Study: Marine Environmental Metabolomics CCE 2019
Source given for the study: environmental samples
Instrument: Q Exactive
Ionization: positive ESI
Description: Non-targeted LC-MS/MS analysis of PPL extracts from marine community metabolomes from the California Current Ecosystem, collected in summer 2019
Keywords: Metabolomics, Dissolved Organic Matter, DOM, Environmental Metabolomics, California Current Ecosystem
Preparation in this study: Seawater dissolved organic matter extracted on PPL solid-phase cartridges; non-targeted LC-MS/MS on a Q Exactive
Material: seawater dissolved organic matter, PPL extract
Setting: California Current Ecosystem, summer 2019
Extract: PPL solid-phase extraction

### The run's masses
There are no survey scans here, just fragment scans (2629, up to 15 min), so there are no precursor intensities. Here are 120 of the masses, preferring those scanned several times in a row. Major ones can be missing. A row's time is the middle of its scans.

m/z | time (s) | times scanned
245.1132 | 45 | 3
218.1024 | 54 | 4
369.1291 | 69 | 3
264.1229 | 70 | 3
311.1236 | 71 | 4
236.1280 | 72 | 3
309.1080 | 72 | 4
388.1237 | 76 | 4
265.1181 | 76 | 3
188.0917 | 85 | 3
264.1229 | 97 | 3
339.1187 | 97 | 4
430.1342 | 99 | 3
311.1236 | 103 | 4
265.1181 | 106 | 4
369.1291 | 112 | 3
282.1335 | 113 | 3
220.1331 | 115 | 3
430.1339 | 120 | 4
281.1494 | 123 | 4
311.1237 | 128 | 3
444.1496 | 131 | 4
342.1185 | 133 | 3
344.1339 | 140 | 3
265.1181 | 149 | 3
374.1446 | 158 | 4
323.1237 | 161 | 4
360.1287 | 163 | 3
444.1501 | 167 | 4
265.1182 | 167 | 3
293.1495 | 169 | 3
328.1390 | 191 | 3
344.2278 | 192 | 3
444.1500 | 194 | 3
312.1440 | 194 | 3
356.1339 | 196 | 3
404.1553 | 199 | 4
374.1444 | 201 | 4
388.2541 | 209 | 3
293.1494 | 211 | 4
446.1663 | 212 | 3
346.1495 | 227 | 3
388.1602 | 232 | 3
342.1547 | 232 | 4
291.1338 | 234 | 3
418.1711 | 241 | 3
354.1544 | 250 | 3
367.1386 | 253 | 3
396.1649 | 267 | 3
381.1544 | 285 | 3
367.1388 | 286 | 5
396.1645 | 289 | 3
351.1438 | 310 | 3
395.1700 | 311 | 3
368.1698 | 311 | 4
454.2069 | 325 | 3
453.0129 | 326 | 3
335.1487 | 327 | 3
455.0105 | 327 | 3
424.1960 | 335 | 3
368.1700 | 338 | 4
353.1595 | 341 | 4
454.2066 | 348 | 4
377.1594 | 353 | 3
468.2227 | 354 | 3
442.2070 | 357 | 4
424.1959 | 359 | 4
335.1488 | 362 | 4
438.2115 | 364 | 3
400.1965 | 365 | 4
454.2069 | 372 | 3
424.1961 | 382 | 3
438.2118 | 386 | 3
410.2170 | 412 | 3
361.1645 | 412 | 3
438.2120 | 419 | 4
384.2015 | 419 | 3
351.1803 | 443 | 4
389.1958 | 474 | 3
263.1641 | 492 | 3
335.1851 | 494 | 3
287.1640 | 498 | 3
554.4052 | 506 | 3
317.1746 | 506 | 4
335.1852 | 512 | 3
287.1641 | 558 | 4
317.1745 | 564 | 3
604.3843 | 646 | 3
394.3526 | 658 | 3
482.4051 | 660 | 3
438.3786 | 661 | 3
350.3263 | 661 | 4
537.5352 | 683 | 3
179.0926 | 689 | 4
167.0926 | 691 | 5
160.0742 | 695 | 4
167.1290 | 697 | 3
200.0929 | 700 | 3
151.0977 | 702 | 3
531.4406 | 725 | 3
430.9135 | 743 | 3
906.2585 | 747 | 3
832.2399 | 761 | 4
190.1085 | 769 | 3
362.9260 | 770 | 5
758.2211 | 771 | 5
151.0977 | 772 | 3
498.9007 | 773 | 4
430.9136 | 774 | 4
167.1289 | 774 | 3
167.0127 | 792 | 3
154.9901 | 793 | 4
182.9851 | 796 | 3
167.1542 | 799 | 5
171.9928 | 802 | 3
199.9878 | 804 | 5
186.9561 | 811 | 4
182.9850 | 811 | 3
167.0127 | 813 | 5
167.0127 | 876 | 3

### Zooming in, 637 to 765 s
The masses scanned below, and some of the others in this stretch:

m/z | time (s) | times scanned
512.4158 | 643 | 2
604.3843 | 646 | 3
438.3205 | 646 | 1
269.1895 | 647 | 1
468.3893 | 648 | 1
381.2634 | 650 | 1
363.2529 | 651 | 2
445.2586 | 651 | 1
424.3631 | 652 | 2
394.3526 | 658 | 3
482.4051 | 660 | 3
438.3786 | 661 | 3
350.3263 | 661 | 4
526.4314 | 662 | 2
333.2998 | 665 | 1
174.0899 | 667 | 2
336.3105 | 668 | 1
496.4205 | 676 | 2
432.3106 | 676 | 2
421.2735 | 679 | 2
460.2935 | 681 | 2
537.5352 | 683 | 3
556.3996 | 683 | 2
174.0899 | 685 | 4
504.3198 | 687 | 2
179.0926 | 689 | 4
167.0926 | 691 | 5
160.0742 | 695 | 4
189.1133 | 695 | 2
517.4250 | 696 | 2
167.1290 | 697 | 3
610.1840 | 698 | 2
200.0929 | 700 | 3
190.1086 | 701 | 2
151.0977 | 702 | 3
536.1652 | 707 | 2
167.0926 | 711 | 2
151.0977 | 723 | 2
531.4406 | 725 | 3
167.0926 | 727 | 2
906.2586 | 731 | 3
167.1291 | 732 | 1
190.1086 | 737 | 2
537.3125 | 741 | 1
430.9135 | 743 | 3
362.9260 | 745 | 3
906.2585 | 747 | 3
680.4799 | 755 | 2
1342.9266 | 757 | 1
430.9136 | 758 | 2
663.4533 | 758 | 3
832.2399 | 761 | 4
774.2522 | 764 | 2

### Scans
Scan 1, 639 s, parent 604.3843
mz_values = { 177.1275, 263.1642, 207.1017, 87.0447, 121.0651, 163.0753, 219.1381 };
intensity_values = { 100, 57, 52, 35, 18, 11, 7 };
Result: Likely Cc1cc(CCC(=O)OCCOCCOCCOC(=O)CCc2cc(C)c(O)c(C(C)(C)C)c2)cc(C(C)(C)C)c1O (C34H50O8, [M+NH4]+).
Chance of each structure for C34H50O8 [M+NH4]+:
- Cc1cc(CCC(=O)OCCOCCOCCOC(=O)CCc2cc(C)c(O)c(C(C)(C)C)c2)cc(C(C)(C)C)c1O 85%
- something else 15%

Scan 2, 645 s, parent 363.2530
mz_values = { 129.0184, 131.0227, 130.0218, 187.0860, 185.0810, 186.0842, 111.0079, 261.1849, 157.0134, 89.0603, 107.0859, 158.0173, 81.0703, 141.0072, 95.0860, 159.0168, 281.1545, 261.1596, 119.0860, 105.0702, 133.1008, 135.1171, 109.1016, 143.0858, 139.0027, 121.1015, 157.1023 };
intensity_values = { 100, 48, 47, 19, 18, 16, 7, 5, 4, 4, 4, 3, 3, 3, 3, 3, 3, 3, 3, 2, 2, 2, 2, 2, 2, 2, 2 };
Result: Composition C22H35O4+; not identified further. This scan alone may not settle the call.

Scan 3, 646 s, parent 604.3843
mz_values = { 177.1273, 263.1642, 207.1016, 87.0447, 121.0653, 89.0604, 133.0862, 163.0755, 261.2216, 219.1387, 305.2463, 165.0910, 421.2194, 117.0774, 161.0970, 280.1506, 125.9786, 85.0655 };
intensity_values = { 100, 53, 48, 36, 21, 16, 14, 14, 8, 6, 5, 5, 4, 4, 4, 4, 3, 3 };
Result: Likely Cc1cc(CCC(=O)OCCOCCOCCOC(=O)CCc2cc(C)c(O)c(C(C)(C)C)c2)cc(C(C)(C)C)c1O (C34H50O8, [M+NH4]+). Likely class: Benzene and substituted derivatives.
Chance of each structure for C34H50O8 [M+NH4]+:
- Cc1cc(CCC(=O)OCCOCCOCCOC(=O)CCc2cc(C)c(O)c(C(C)(C)C)c2)cc(C(C)(C)C)c1O 83%
- something else 17%

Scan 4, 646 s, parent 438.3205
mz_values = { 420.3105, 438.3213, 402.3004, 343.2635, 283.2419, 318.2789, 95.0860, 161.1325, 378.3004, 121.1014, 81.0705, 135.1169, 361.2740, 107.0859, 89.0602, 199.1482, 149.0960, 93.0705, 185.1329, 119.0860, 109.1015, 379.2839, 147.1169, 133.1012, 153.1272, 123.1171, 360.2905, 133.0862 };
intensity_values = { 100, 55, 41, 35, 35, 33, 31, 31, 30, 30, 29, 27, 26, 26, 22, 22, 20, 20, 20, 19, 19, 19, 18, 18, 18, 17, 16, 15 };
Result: Precursor loses H2O to 420.3105, 2 H2O to 402.3004, C2H4O2 to 378.3004. Composition C25H44NO5+; not identified further.

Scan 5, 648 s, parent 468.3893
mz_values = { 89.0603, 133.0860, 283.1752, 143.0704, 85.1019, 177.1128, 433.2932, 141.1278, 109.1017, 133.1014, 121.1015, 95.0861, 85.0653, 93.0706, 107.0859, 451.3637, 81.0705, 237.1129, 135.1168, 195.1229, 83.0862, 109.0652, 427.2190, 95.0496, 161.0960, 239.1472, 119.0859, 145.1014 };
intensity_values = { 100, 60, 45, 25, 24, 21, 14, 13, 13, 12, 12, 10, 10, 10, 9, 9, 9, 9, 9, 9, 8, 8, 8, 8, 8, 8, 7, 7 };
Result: Ion C24H54NO7+, likely [M+NH4]+ of C24H50O7; structure open. Likely class: Organooxygen compounds. This scan alone may not settle the call.
Chance of each structure for C24H50O7 [M+NH4]+:
- Hexaethylene glycol monododecyl ether, CCCCCCCCCCCCOCCOCCOCCOCCOCCOCCO 37%
- something else 63%

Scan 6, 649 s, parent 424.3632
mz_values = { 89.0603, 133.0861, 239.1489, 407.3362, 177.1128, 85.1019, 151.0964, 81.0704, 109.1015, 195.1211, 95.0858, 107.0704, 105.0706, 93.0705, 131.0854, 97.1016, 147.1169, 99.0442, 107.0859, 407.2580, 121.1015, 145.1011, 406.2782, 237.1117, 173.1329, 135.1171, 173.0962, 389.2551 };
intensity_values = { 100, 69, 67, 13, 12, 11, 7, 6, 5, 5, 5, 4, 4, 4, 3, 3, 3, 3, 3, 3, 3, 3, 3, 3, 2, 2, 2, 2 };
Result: Likely Laureth-5, CCCCCCCCCCCCOCCOCCOCCOCCOCCO or a close isomer (C22H46O6, [M+NH4]+).

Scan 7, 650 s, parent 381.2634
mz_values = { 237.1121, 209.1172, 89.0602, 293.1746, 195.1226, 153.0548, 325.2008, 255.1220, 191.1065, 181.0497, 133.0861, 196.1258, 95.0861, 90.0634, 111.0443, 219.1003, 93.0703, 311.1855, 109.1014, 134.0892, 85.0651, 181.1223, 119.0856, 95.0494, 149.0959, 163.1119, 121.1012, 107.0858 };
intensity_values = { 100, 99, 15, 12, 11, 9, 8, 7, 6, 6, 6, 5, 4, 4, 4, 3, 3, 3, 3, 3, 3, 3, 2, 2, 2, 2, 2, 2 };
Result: Ion C22H37O5+, likely [M+H]+ of C22H36O5; structure open.

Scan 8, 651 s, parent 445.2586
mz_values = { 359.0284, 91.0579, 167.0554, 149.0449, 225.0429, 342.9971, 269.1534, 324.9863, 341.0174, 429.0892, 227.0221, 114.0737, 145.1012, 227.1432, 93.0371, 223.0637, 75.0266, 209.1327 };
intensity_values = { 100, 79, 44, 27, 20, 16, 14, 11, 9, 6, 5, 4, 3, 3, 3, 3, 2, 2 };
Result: Reads as siloxane background ion.

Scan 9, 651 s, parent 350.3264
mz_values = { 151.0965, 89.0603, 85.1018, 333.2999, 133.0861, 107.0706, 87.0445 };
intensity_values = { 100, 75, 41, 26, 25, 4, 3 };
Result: Precursor loses NH3 to 333.2999. Tentatively 2-[2-(2-tridecoxyethoxy)ethoxy]ethanol, CCCCCCCCCCCCCOCCOCCOCCO or a related isomer (C19H40O4, [M+NH4]+). Likely class: Organooxygen compounds.

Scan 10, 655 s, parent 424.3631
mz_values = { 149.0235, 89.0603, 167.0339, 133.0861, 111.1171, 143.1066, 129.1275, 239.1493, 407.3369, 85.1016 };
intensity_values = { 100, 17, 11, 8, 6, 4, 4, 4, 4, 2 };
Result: Composition C22H50NO6+; not identified further.

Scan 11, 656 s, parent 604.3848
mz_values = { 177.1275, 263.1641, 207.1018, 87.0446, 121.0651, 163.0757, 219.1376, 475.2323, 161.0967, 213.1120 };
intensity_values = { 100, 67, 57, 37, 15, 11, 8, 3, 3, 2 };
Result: Likely Cc1cc(CCC(=O)OCCOCCOCCOC(=O)CCc2cc(C)c(O)c(C(C)(C)C)c2)cc(C(C)(C)C)c1O (C34H50O8, [M+NH4]+). Likely class: Benzene and substituted derivatives.
Chance of each structure for C34H50O8 [M+NH4]+:
- Cc1cc(CCC(=O)OCCOCCOCCOC(=O)CCc2cc(C)c(O)c(C(C)(C)C)c2)cc(C(C)(C)C)c1O 84%
- something else 16%

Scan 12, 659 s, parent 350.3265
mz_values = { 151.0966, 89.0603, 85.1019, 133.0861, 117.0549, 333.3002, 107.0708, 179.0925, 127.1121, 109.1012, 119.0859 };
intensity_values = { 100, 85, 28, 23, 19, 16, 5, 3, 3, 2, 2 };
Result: Precursor loses NH3 to 333.3002. Tentatively 2-[2-(2-tridecoxyethoxy)ethoxy]ethanol, CCCCCCCCCCCCCOCCOCCOCCO or a related isomer (C19H40O4, [M+NH4]+). Likely class: Organooxygen compounds.

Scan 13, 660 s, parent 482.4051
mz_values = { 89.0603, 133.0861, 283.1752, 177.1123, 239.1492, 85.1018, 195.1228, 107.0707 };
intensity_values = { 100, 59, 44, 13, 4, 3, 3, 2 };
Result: Ion C25H56NO7+, likely [M+NH4]+ of C25H52O7; structure open.
Chance of each structure for C25H52O7 [M+NH4]+:
- CCCCCCCCCCCCCOCCOCCOCCOCCOCCOCCO 27%
- CCCCCCCCCCCC(C)OCCOCCOCCOCCOCCOCCO (in silico) 8%
- something else 65%

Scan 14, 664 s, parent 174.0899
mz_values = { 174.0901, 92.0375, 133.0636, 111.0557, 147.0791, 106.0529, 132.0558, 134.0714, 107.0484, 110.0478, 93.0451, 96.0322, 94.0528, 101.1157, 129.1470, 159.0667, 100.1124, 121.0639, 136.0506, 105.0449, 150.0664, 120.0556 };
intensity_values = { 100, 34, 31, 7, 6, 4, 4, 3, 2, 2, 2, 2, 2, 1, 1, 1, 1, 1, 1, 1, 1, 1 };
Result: Precursor loses HCN to 147.0791. Small ions: 134.0714 C7H8N3+, 132.0558 C7H6N3+. No confident formula. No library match.

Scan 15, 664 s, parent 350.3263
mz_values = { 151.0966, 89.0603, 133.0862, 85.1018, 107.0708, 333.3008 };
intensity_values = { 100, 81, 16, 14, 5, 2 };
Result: Tentatively 2-[2-(2-tridecoxyethoxy)ethoxy]ethanol, CCCCCCCCCCCCCOCCOCCOCCO or a related isomer (C19H40O4, [M+NH4]+). Likely class: Organooxygen compounds.

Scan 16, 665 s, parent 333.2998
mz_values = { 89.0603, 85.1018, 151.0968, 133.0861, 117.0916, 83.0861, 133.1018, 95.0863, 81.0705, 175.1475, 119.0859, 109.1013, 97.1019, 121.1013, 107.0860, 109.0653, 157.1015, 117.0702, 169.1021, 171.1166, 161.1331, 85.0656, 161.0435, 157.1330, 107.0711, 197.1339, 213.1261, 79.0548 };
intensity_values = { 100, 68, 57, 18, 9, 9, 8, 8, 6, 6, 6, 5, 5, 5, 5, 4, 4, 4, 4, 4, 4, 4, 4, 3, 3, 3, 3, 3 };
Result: This mass peaks at the same time as that of scan 9, and together they fit one molecule, C19H40O4, as [M+NH4]+ there and [M+H]+ here. Tentatively 2-[2-(2-tridecoxyethoxy)ethoxy]ethanol, CCCCCCCCCCCCCOCCOCCOCCO or a related isomer (C19H40O4, [M+H]+). Likely class: Organooxygen compounds.
Chance of each structure for C19H40O4 [M+H]+:
- 2-[2-(2-tridecoxyethoxy)ethoxy]ethanol, CCCCCCCCCCCCCOCCOCCOCCO 18%
- something else 82%

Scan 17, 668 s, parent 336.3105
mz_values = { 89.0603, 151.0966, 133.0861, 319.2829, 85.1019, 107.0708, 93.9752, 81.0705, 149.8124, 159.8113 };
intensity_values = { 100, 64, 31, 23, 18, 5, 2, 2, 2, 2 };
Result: Likely Triethylene Glycol Monododecyl Ether, CCCCCCCCCCCCOCCOCCOCCO or a close isomer (C18H38O4, [M+NH4]+).

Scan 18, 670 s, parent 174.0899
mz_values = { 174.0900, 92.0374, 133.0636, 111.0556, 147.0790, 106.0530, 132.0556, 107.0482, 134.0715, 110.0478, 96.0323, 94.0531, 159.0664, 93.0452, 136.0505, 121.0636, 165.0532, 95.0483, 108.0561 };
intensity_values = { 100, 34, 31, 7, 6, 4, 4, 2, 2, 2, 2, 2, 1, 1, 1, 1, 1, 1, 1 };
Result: Precursor loses HCN to 147.0790. Small ions: 134.0715 C7H8N3+, 132.0556 C7H6N3+. No confident formula. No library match.

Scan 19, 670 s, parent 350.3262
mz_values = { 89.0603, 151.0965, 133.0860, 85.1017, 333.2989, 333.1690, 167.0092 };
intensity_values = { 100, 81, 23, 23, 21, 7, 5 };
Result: Tentatively 2-[2-(2-tridecoxyethoxy)ethoxy]ethanol, CCCCCCCCCCCCCOCCOCCOCCO or a related isomer (C19H40O4, [M+NH4]+). Likely class: Organooxygen compounds.

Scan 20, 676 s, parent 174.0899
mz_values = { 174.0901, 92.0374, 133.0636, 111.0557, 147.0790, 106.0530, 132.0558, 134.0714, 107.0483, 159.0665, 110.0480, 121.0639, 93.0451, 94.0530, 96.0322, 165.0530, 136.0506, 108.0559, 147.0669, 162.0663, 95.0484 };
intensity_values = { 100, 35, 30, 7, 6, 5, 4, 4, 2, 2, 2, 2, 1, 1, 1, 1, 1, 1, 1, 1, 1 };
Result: Precursor loses HCN to 147.0790. Small ions: 134.0714 C7H8N3+, 132.0558 C7H6N3+. No confident formula. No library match.

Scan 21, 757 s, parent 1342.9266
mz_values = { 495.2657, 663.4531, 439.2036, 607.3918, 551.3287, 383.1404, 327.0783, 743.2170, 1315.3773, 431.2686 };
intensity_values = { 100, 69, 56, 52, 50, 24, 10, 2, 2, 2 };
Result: Likely Tris(2,4-di-tert-butylphenyl)phosphate, CC(C)(C)c1ccc(OP(=O)(Oc2ccc(C(C)(C)C)cc2C(C)(C)C)Oc2ccc(C(C)(C)C)cc2C(C)(C)C)c(C(C)(C)C)c1 (C42H63O4P, [2M+NH4]+). Another ion of the same compound would help confirm this.

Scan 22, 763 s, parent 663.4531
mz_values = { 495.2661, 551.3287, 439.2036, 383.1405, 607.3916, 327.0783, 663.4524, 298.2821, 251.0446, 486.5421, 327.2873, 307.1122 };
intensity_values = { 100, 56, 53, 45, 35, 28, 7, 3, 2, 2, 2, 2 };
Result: Comes out with scan 21, and the two masses fit one molecule, C42H63O4P, as [2M+NH4]+ there and [M+H]+ here. [M+H]+ of Tris(2,4-di-tert-butylphenyl)phosphate (C42H63O4P); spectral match. CC(C)(C)c1ccc(OP(=O)(Oc2ccc(C(C)(C)C)cc2C(C)(C)C)Oc2ccc(C(C)(C)C)cc2C(C)(C)C)c(C(C)(C)C)c1. Compound class: Organic acids and derivatives > Organic phosphoric acids and derivatives.

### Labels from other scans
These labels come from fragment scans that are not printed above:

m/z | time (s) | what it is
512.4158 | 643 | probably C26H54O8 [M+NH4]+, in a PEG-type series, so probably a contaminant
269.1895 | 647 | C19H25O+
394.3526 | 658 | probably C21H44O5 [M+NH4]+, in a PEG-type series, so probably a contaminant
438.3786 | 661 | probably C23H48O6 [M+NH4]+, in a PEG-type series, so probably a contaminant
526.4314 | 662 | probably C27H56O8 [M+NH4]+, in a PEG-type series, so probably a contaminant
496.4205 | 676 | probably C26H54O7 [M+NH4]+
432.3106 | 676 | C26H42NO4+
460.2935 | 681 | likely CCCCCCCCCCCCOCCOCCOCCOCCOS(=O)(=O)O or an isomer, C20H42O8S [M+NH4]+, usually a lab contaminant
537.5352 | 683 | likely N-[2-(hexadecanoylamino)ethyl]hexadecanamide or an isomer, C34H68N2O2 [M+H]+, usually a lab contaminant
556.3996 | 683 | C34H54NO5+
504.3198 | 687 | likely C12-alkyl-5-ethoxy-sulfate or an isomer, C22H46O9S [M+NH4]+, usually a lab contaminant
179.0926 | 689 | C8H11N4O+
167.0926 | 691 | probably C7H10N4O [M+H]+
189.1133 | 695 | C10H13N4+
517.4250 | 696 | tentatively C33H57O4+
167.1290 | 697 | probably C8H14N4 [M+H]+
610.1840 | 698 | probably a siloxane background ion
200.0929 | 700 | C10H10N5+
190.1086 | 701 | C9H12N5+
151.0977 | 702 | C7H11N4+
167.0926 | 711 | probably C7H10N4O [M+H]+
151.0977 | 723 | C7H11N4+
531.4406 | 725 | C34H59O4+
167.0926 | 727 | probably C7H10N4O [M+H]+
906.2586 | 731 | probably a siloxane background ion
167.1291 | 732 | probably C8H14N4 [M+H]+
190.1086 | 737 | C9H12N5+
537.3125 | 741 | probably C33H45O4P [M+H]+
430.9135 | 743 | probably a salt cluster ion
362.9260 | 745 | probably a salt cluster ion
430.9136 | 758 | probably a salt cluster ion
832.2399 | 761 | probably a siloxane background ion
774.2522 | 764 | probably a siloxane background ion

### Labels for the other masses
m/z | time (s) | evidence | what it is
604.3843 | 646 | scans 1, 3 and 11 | likely Cc1cc(CCC(=O)OCCOCCOCCOC(=O)CCc2cc(C)c(O)c(C(C)(C)C)c2)cc(C(C)(C)C)c1O, C34H50O8 [M+NH4]+, usually a lab contaminant
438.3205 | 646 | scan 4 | C25H44NO5+
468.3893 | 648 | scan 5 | probably C24H50O7 [M+NH4]+, in a PEG-type series, so probably a contaminant
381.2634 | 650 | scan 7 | probably C22H36O5 [M+H]+
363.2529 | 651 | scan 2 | probably C22H35O4+
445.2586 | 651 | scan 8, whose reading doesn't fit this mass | unknown
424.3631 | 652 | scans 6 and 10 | likely Laureth-5 or an isomer, C22H46O6 [M+NH4]+, usually a lab contaminant
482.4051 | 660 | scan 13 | probably C25H52O7 [M+NH4]+, in a PEG-type series, so probably a contaminant
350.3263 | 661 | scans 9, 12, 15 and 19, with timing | probably [M+NH4]+ of the molecule that gives 333.2998 (tentatively 2-[2-(2-tridecoxyethoxy)ethoxy]ethanol or an isomer), usually a lab contaminant
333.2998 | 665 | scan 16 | tentatively 2-[2-(2-tridecoxyethoxy)ethoxy]ethanol or an isomer, C19H40O4 [M+H]+, usually a lab contaminant
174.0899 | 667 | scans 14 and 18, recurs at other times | unknown (perhaps background, or a peak's tail)
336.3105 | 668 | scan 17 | likely Triethylene Glycol Monododecyl Ether or an isomer, C18H38O4 [M+NH4]+, usually a lab contaminant
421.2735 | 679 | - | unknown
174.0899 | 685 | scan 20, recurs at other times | unknown (perhaps background, or a peak's tail)
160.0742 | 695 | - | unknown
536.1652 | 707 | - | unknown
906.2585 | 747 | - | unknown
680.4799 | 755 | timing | probably [M+NH4]+ of the molecule that gives 663.4533 (putatively Tris(2,4-di-tert-butylphenyl)phosphate), usually a lab contaminant
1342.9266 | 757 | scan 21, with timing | probably [2M+NH4]+ of the molecule that gives 663.4533 (putatively Tris(2,4-di-tert-butylphenyl)phosphate), usually a lab contaminant
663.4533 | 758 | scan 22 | putatively Tris(2,4-di-tert-butylphenyl)phosphate, C42H63O4P [M+H]+, usually a lab contaminant

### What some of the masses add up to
- At 665 s, 2 masses probably come from one molecule, tentatively 2-[2-(2-tridecoxyethoxy)ethoxy]ethanol or an isomer (C19H40O4), usually a lab contaminant: 333.2998 [M+H]+ and 350.3263 [M+NH4]+.
- At 758 s, 3 masses probably come from one molecule, putatively Tris(2,4-di-tert-butylphenyl)phosphate (C42H63O4P), usually a lab contaminant: 663.4533 [M+H]+, 680.4799 [M+NH4]+ and 1342.9266 [2M+NH4]+.